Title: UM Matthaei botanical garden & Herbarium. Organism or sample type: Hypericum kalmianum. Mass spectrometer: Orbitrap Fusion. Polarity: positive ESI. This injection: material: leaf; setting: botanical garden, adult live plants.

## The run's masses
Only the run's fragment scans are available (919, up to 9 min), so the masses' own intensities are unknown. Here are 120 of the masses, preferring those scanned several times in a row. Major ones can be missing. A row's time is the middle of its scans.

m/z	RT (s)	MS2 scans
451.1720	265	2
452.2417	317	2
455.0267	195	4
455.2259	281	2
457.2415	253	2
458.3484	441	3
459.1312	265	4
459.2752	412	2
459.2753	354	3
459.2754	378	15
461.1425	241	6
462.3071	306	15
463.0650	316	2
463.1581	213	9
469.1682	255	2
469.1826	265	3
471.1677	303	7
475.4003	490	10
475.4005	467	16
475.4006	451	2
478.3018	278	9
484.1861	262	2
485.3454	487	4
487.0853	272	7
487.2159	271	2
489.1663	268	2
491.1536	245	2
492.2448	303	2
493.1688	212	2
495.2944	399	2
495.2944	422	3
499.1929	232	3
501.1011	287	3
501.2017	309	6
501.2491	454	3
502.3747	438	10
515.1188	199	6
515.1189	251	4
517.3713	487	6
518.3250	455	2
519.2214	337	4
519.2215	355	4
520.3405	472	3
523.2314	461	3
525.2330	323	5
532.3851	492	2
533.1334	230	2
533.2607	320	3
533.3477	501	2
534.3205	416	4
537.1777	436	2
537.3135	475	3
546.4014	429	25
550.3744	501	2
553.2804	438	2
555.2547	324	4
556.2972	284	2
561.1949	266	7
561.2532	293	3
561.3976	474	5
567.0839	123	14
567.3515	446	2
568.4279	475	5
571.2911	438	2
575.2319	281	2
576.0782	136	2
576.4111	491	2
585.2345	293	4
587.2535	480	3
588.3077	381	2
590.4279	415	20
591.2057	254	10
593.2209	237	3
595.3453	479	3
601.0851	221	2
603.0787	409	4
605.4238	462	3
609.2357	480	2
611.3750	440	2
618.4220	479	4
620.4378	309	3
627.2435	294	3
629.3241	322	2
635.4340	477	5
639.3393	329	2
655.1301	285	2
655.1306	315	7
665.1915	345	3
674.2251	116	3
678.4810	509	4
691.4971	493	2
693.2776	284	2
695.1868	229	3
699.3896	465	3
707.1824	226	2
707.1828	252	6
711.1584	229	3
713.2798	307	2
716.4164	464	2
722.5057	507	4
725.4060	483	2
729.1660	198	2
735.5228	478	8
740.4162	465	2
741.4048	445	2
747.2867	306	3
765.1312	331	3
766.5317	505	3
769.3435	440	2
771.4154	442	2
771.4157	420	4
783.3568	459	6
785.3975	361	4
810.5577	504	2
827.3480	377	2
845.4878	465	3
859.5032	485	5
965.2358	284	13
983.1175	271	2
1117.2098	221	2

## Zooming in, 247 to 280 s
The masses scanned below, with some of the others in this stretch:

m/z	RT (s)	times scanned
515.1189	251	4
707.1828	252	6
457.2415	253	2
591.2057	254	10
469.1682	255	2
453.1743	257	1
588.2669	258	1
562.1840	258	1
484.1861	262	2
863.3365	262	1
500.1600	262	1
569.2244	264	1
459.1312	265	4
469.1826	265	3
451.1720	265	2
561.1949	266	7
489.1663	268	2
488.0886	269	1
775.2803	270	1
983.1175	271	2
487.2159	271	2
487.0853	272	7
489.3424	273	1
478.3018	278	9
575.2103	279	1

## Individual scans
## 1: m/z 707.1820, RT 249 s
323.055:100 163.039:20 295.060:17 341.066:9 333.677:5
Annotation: Ion C32H35O18+, likely [M+H]+ of C32H34O18; structure open. (p = 0.96).
Possible structures for C32H34O18 [M+H]+ (probability):
  O=C(C=Cc1ccc(O)c2c1C(C(=O)OC1CC(O)(C(=O)O)CC(O)C1O)C(c1ccc(O)c(O)c1)O2)OC1CC(O)(C(=O)O)CC(O)C1O 8%
  O=C(C=Cc1cc(O)c2c(c1)C(c1ccc(O)c(O)c1)C(C(=O)OC1CC(O)(C(=O)O)CC(O)C1O)O2)OC1CC(O)(C(=O)O)CC(O)C1O 5%
  O=C(C=Cc1cc(O)c2c(c1)C(C(=O)OC1CC(O)(C(=O)O)CC(O)C1O)C(c1ccc(O)c(O)c1)O2)OC1CC(O)(C(=O)O)CC(O)C1O 4%
  not listed 83%
Peaks:
  341.066 = C18H13O7+
  323.055 = C18H11O6+
  295.060 = C17H11O5+
  163.039 = C9H7O3+

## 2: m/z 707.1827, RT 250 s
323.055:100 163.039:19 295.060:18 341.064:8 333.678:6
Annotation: Ion C32H35O18+, likely [M+H]+ of C32H34O18; structure open. (p = 0.96).
Possible structures for C32H34O18 [M+H]+ (probability):
  O=C(C=Cc1ccc(O)c2c1C(C(=O)OC1CC(O)(C(=O)O)CC(O)C1O)C(c1ccc(O)c(O)c1)O2)OC1CC(O)(C(=O)O)CC(O)C1O 8%
  O=C(C=Cc1cc(O)c2c(c1)C(c1ccc(O)c(O)c1)C(C(=O)OC1CC(O)(C(=O)O)CC(O)C1O)O2)OC1CC(O)(C(=O)O)CC(O)C1O 5%
  O=C(C=Cc1cc(O)c2c(c1)C(C(=O)OC1CC(O)(C(=O)O)CC(O)C1O)C(c1ccc(O)c(O)c1)O2)OC1CC(O)(C(=O)O)CC(O)C1O 4%
  not listed 83%
Peaks:
  341.064 = C18H13O7+
  323.055 = C18H11O6+
  295.060 = C17H11O5+
  163.039 = C9H7O3+

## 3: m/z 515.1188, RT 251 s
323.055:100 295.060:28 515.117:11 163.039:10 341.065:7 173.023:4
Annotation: Ion C25H23O12+, likely [M+H]+ of C25H22O12; structure open. (p = 0.80).
Peaks:
  515.117 = precursor
  341.065 = C18H13O7+
  323.055 = C18H11O6+
  295.060 = C17H11O5+
  163.039 = C9H7O3+

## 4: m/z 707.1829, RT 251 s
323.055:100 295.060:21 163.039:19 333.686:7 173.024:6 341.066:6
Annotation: Ion C32H35O18+, likely [M+H]+ of C32H34O18; structure open. (p = 0.95).
Possible structures for C32H34O18 [M+H]+ (probability):
  O=C(C=Cc1ccc(O)c2c1C(C(=O)OC1CC(O)(C(=O)O)CC(O)C1O)C(c1ccc(O)c(O)c1)O2)OC1CC(O)(C(=O)O)CC(O)C1O 8%
  O=C(C=Cc1cc(O)c2c(c1)C(c1ccc(O)c(O)c1)C(C(=O)OC1CC(O)(C(=O)O)CC(O)C1O)O2)OC1CC(O)(C(=O)O)CC(O)C1O 5%
  O=C(C=Cc1cc(O)c2c(c1)C(C(=O)OC1CC(O)(C(=O)O)CC(O)C1O)C(c1ccc(O)c(O)c1)O2)OC1CC(O)(C(=O)O)CC(O)C1O 4%
  not listed 83%
Peaks:
  341.066 = C18H13O7+
  323.055 = C18H11O6+
  295.060 = C17H11O5+
  163.039 = C9H7O3+

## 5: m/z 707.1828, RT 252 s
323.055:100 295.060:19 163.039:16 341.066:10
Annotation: Ion formula probably C32H35O18+. (p = 0.80).
Peaks:
  341.066 = C18H13O7+
  323.055 = C18H11O6+
  295.060 = C17H11O5+
  163.039 = C9H7O3+

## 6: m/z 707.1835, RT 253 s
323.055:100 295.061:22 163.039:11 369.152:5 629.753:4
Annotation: Ion C32H35O18+, likely [M+H]+ of C32H34O18; structure open. (p = 0.76).
Possible structures for C32H34O18 [M+H]+ (probability):
  O=C(C=Cc1cc(O)c2c(c1)C(C(=O)OC1CC(O)(C(=O)O)CC(O)C1O)C(c1ccc(O)c(O)c1)O2)OC1CC(O)(C(=O)O)CC(O)C1O 9%
  O=C(OC1CC(O)(C(=O)O)CC(O)C1O)C1=Cc2cc(O)c(O)cc2C(c2ccc(O)c(O)c2)C1C(=O)OC1CC(O)(C(=O)O)CC(O)C1O 9%
  O=C(C=Cc1cc(O)c(O)c(-c2cc(C=CC(=O)OC3CC(O)(C(=O)O)CC(O)C3O)cc(O)c2O)c1)OC1CC(O)(C(=O)O)CC(O)C1O 9%
  O=C(C=Cc1ccc(O)c2c1C(C(=O)OC1CC(O)(C(=O)O)CC(O)C1O)C(c1ccc(O)c(O)c1)O2)OC1CC(O)(C(=O)O)CC(O)C1O 7%
  O=C(C=Cc1cc(O)c(O)cc1-c1cc(O)c(O)cc1C=CC(=O)OC1CC(O)(C(=O)O)CC(O)C1O)OC1CC(O)(C(=O)O)CC(O)C1O 7%
  not listed 59%
Peaks:
  323.055 = C18H11O6+
  295.061 = C17H11O5+
  163.039 = C9H7O3+

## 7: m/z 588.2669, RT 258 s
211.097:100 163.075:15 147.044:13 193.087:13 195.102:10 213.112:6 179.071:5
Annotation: [M+NH4]+ of C27H38O13; a weak lead is COc1cc(C(O)C(CO)Oc2c(OC)cc(CCCO)cc2OC)ccc1OC1OC(CO)C(O)C(O)C1O or something close to it. (p = 0.51). Class: Lignan glycosides.
Peaks:
  213.112 = C11H17O4+
  211.097 = C11H15O4+
  195.102 = C11H15O3+
  193.087 = C11H13O3+
  179.071 = C10H11O3+
  163.075 = C10H11O2+
  147.044 = C9H7O2+

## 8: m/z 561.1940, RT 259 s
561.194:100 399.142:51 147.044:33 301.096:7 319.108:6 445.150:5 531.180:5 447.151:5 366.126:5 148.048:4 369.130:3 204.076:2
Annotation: Ion formula probably C26H34NaO12+. A better scan would help confirm this. (p = 0.89).
Peaks:
  561.194 = precursor
  447.151 = C19H27O12+
  445.150 = C23H25O9+
  399.142 = C20H24NaO7+
  369.130 = C19H22NaO6+
  147.044 = C9H7O2+

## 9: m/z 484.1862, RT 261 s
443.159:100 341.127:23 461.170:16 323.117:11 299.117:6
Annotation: Formula candidates: C28H26N3O5+, score 0.14; C19H34NO11S+, score 0.13. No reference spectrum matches.

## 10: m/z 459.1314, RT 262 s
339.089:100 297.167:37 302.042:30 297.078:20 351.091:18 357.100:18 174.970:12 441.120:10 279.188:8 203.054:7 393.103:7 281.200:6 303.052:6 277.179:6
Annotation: Ion formula C23H23O10+; adduct and structure open. A better scan would help confirm this.

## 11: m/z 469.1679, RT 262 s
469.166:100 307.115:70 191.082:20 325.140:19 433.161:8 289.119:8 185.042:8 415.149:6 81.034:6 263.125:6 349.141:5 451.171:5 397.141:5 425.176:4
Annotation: Ion formula probably C20H30NaO11+. (p = 0.88).
Peaks:
  469.166 = precursor
  307.115 = C14H20NaO6+
  263.125 = C13H20NaO4+
  185.042 = C6H10NaO5+
  81.034 = C5H5O+

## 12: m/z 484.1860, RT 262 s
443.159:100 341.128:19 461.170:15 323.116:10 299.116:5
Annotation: Formula candidates: C19H36NO9P2+, score 0.17. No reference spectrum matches.

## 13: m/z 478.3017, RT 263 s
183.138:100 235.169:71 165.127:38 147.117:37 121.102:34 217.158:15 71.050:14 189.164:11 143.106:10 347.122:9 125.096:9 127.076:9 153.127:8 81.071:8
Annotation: Ion formula probably C23H44NO9+. (p = 0.51).
Peaks:
  235.169 = C15H23O2+
  217.158 = C15H21O+
  189.164 = C14H21+
  183.138 = C11H19O2+
  165.127 = C11H17O+
  153.127 = C10H17O+
  147.117 = C11H15+
  143.106 = C8H15O2+
  127.076 = C7H11O2+
  125.096 = C8H13O+
  121.102 = C9H13+
  81.071 = C6H9+
  71.050 = C4H7O+

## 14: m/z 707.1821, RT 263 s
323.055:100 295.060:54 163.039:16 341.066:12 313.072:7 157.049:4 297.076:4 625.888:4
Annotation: Ion C32H35O18+, likely [M+H]+ of C32H34O18; structure open. (p = 0.75).
Possible structures for C32H34O18 [M+H]+ (probability):
  O=C(C=Cc1cc(O)c2c(c1)C(C(=O)OC1CC(O)(C(=O)O)CC(O)C1O)C(c1ccc(O)c(O)c1)O2)OC1CC(O)(C(=O)O)CC(O)C1O 9%
  O=C(OC1CC(O)(C(=O)O)CC(O)C1O)C1=Cc2cc(O)c(O)cc2C(c2ccc(O)c(O)c2)C1C(=O)OC1CC(O)(C(=O)O)CC(O)C1O 9%
  O=C(C=Cc1cc(O)c(O)c(-c2cc(C=CC(=O)OC3CC(O)(C(=O)O)CC(O)C3O)cc(O)c2O)c1)OC1CC(O)(C(=O)O)CC(O)C1O 9%
  O=C(C=Cc1ccc(O)c2c1C(C(=O)OC1CC(O)(C(=O)O)CC(O)C1O)C(c1ccc(O)c(O)c1)O2)OC1CC(O)(C(=O)O)CC(O)C1O 7%
  O=C(C=Cc1cc(O)c(O)cc1-c1cc(O)c(O)cc1C=CC(=O)OC1CC(O)(C(=O)O)CC(O)C1O)OC1CC(O)(C(=O)O)CC(O)C1O 7%
  not listed 59%
Peaks:
  341.066 = C18H13O7+
  323.055 = C18H11O6+
  313.072 = C17H13O6+
  297.076 = C17H13O5+
  295.060 = C17H11O5+
  163.039 = C9H7O3+
  157.049 = C7H9O4+

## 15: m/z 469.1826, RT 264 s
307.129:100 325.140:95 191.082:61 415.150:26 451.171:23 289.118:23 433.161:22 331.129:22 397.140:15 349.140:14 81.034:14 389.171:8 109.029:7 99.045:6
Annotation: Ion formula probably C21H29N2O10+. (p = 0.85).
Peaks:
  451.171 = C21H27N2O9+ loss of H2O
  433.161 = C21H25N2O8+ loss of 2 H2O
  415.150 = C21H23N2O7+ loss of 3 H2O
  397.140 = C21H21N2O6+
  389.171 = C20H25N2O6+ loss of CH4O4
  349.140 = C17H21N2O6+
  331.129 = C17H19N2O5+
  325.140 = C15H21N2O6+
  307.129 = C15H19N2O5+
  289.118 = C15H17N2O4+
  191.082 = C10H11N2O2+
  109.029 = C6H5O2+
  99.045 = C5H7O2+
  81.034 = C5H5O+

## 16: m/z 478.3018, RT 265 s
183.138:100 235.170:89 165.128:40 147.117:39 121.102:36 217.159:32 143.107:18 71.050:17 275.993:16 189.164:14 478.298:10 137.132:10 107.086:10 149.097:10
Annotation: Ion formula probably C23H44NO9+. (p = 0.51).
Peaks:
  478.298 = precursor
  235.170 = C15H23O2+
  217.159 = C15H21O+
  189.164 = C14H21+
  183.138 = C11H19O2+
  165.128 = C11H17O+
  149.097 = C10H13O+
  147.117 = C11H15+
  143.107 = C8H15O2+
  137.132 = C10H17+
  121.102 = C9H13+
  107.086 = C8H11+
  71.050 = C4H7O+

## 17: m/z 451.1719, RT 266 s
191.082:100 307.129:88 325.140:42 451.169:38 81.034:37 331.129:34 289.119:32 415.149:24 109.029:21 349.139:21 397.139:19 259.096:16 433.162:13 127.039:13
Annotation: Mass differences fit H2O to 433.162, 3 H2O to 397.139, C6H10O5 to 289.119. Formula candidates: C21H27N2O9+, score 0.59. Top candidate: [M+H]+ of C21H26N2O9. If C21H27N2O9+: assigned ions: 433.162 C21H25N2O8+, 415.149 C21H23N2O7+, 397.139 C21H21N2O6+, 349.139 C17H21N2O6+, 331.129 C17H19N2O5+, 325.140 C15H21N2O6+, 307.129 C15H19N2O5+, 289.119 C15H17N2O4+, 259.096 C15H15O4+, 191.082 C10H11N2O2+, 127.039 C6H7O3+, 109.029 C6H5O2+, 81.034 C5H5O+. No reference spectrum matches.

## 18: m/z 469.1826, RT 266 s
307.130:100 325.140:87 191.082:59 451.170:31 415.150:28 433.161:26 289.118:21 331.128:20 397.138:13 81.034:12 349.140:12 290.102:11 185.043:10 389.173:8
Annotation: Ion formula probably C21H29N2O10+. (p = 0.85).
Peaks:
  451.170 = C21H27N2O9+ loss of H2O
  433.161 = C21H25N2O8+ loss of 2 H2O
  415.150 = C21H23N2O7+ loss of 3 H2O
  389.173 = C20H25N2O6+ loss of CH4O4
  349.140 = C17H21N2O6+
  331.128 = C17H19N2O5+
  325.140 = C15H21N2O6+
  307.130 = C15H19N2O5+
  290.102 = C15H16NO5+
  289.118 = C15H17N2O4+
  191.082 = C10H11N2O2+
  81.034 = C5H5O+

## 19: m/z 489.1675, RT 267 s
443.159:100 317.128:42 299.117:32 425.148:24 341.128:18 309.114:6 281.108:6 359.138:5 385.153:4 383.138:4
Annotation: Formula candidates: C27H25N2O7+, score 0.24. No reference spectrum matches.

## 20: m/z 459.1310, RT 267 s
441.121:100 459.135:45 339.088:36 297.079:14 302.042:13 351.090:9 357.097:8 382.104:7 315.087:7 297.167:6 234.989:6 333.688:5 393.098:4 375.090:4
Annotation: Ion formula probably C23H23O10+. A better scan would help confirm this. (p = 0.79).
Peaks:
  441.121 = C23H21O9+ loss of H2O
  393.098 = C22H17O7+
  357.097 = C19H17O7+
  339.088 = C19H15O6+
  315.087 = C17H15O6+
  302.042 = C15H10O7+•

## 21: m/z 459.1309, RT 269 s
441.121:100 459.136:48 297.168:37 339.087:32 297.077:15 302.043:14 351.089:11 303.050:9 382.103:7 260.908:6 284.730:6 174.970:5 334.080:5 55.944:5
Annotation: Ion formula probably C23H23O10+. A better scan would help confirm this.

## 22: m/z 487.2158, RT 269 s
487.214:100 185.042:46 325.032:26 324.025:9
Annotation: Ion formula probably C21H36NaO11+. A better scan would help confirm this. (p = 0.89).
Possible structures for C21H36O11 [M+Na]+ (probability):
  C=CC(C)(CCC=C(C)CO)OC1OC(COC2OCC(O)C(O)C2O)C(O)C(O)C1O 11%
  C=CC(C)(CCC=C(C)CO)OC1OC(COC2OCC(O)(CO)C2O)C(O)C(O)C1O 3%
  not listed 86%
Peaks:
  487.214 = precursor
  185.042 = C6H10NaO5+

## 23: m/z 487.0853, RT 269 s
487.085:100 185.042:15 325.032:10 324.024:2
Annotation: [M+Na]+ of C21H20O12; a weak lead is Hyperoside, O=c1c(OC2OC(CO)C(O)C(O)C2O)c(-c2ccc(O)c(O)c2)oc2cc(O)cc(O)c12 or something close to it. (p = 0.65). Class: Flavonoids.
Peaks:
  487.085 = precursor
  325.032 = C15H10NaO7+
  324.024 = C15H9NaO7+•
  185.042 = C6H10NaO5+

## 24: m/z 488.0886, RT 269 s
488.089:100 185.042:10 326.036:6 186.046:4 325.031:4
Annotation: [M+Na]+ of C21H20O12; a weak lead is Isoquercitroside, O=c1c(OC2OC(C(O)CO)C(O)C2O)c(-c2ccc(O)c(O)c2)oc2cc(O)cc(O)c12 or something close to it. The selected precursor is its M+1 isotope peak. (p = 0.53)

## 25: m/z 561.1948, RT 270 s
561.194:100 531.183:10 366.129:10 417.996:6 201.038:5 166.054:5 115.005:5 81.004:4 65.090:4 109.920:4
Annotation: Ion formula probably C26H34NaO12+.

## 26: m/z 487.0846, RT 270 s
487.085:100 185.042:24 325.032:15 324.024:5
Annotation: [M+Na]+ of C21H20O12; a weak lead is Hyperoside, O=c1c(OC2OC(CO)C(O)C(O)C2O)c(-c2ccc(O)c(O)c2)oc2cc(O)cc(O)c12 or something close to it. (p = 0.65). Class: Flavonoids.
Peaks:
  487.085 = precursor
  325.032 = C15H10NaO7+
  324.024 = C15H9NaO7+•
  185.042 = C6H10NaO5+

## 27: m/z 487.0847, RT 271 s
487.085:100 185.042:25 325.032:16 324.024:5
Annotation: [M+Na]+ of C21H20O12; a weak lead is Hyperoside, O=c1c(OC2OC(CO)C(O)C(O)C2O)c(-c2ccc(O)c(O)c2)oc2cc(O)cc(O)c12 or something close to it. (p = 0.65).
Peaks:
  487.085 = precursor
  325.032 = C15H10NaO7+
  324.024 = C15H9NaO7+•
  185.042 = C6H10NaO5+

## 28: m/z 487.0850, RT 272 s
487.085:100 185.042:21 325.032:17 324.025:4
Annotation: [M+Na]+ of C21H20O12; a weak lead is Hyperoside, O=c1c(OC2OC(CO)C(O)C(O)C2O)c(-c2ccc(O)c(O)c2)oc2cc(O)cc(O)c12 or something close to it. (p = 0.65). Class: Flavonoids.
Peaks:
  487.085 = precursor
  325.032 = C15H10NaO7+
  324.025 = C15H9NaO7+•
  185.042 = C6H10NaO5+

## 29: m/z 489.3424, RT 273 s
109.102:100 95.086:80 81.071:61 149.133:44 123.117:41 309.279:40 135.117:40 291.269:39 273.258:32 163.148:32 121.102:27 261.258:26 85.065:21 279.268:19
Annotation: Ion C26H49O8+, likely [M+H]+ of C26H48O8; structure open. (p = 0.73).
Peaks:
  309.279 = C20H37O2+
  291.269 = C20H35O+
  279.268 = C19H35O+
  261.258 = C19H33+
  163.148 = C12H19+
  149.133 = C11H17+
  135.117 = C10H15+
  123.117 = C9H15+
  121.102 = C9H13+
  109.102 = C8H13+
  95.086 = C7H11+
  85.065 = C5H9O+
  81.071 = C6H9+

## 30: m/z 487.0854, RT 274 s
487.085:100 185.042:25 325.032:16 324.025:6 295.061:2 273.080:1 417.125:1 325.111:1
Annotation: [M+Na]+ of C21H20O12; a weak lead is Hyperoside, O=c1c(OC2OC(CO)C(O)C(O)C2O)c(-c2ccc(O)c(O)c2)oc2cc(O)cc(O)c12 or something close to it. (p = 0.64). Class: Flavonoids.
Peaks:
  487.085 = precursor
  325.032 = C15H10NaO7+
  324.025 = C15H9NaO7+•
  295.061 = C17H11O5+
  185.042 = C6H10NaO5+

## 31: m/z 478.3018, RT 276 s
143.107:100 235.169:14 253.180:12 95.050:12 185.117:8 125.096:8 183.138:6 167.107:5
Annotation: Ion C23H44NO9+, likely [M+NH4]+ of C23H40O9; structure open. A better scan would help confirm this. (p = 0.88).
Peaks:
  253.180 = C15H25O3+
  235.169 = C15H23O2+
  185.117 = C10H17O3+
  183.138 = C11H19O2+
  167.107 = C10H15O2+
  143.107 = C8H15O2+
  125.096 = C8H13O+
  95.050 = C6H7O+

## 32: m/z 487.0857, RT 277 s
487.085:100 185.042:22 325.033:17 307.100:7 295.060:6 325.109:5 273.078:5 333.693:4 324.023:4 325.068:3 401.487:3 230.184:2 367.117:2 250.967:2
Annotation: [M+Na]+ of C21H20O12; a weak lead is Isoquercitroside, O=c1c(OC2OC(C(O)CO)C(O)C2O)c(-c2ccc(O)c(O)c2)oc2cc(O)cc(O)c12 or something close to it. A better scan would help confirm this. (p = 0.57).
Possible structures for C21H20O12 [M+Na]+ (probability):
  Isoquercitroside, O=c1c(OC2OC(C(O)CO)C(O)C2O)c(-c2ccc(O)c(O)c2)oc2cc(O)cc(O)c12 40%
  O=c1c(OC2OC(CO)C(O)C(O)C2O)c(-c2ccc(O)c(O)c2)oc2c(O)ccc(O)c12 4%
  O=c1c(OC2OC(O)C(O)C(O)C2CO)c(-c2ccc(O)c(O)c2)oc2cc(O)cc(O)c12 3%
  O=c1c(OC2OC(C(O)CO)C(O)C2O)c(-c2ccc(O)cc2)oc2c(O)c(O)cc(O)c12 3%
  O=c1c(OC2OC(CO)C(O)C(O)C2O)c(-c2ccc(O)c(O)c2)oc2ccc(O)c(O)c12 3%
  not listed 47%
Peaks:
  487.085 = precursor
  325.068 = C16H14NaO6+
  325.033 = C15H10NaO7+
  324.023 = C15H9NaO7+•
  295.060 = C17H11O5+
  185.042 = C6H10NaO5+

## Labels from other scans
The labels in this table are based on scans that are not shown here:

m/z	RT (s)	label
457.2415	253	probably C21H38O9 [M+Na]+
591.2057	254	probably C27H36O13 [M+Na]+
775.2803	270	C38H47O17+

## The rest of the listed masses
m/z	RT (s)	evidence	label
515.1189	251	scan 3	probably C25H22O12 [M+H]+
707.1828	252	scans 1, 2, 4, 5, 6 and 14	probably C32H34O18 [M+H]+
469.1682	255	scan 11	tentatively C20H30NaO11+
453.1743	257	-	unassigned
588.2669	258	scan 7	tentatively COc1cc(C(O)C(CO)Oc2c(OC)cc(CCCO)cc2OC)ccc1OC1OC(CO)C(O)C(O)C1O or an isomer, C27H38O13 [M+NH4]+
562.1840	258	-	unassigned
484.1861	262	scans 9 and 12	unassigned
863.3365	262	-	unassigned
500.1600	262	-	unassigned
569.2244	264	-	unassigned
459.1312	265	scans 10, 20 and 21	probably C23H23O10+
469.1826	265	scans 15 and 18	tentatively C21H29N2O10+
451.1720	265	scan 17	unassigned
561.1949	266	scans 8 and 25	tentatively C26H34NaO12+
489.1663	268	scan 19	unassigned
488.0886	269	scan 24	perhaps an isotope peak of C21H20NaO12+
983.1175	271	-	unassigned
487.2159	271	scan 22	tentatively C21H36NaO11+
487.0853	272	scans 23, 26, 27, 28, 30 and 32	tentatively Hyperoside or an isomer, C21H20O12 [M+Na]+
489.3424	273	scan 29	probably C26H48O8 [M+H]+
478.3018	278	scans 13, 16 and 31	probably C23H40O9 [M+NH4]+
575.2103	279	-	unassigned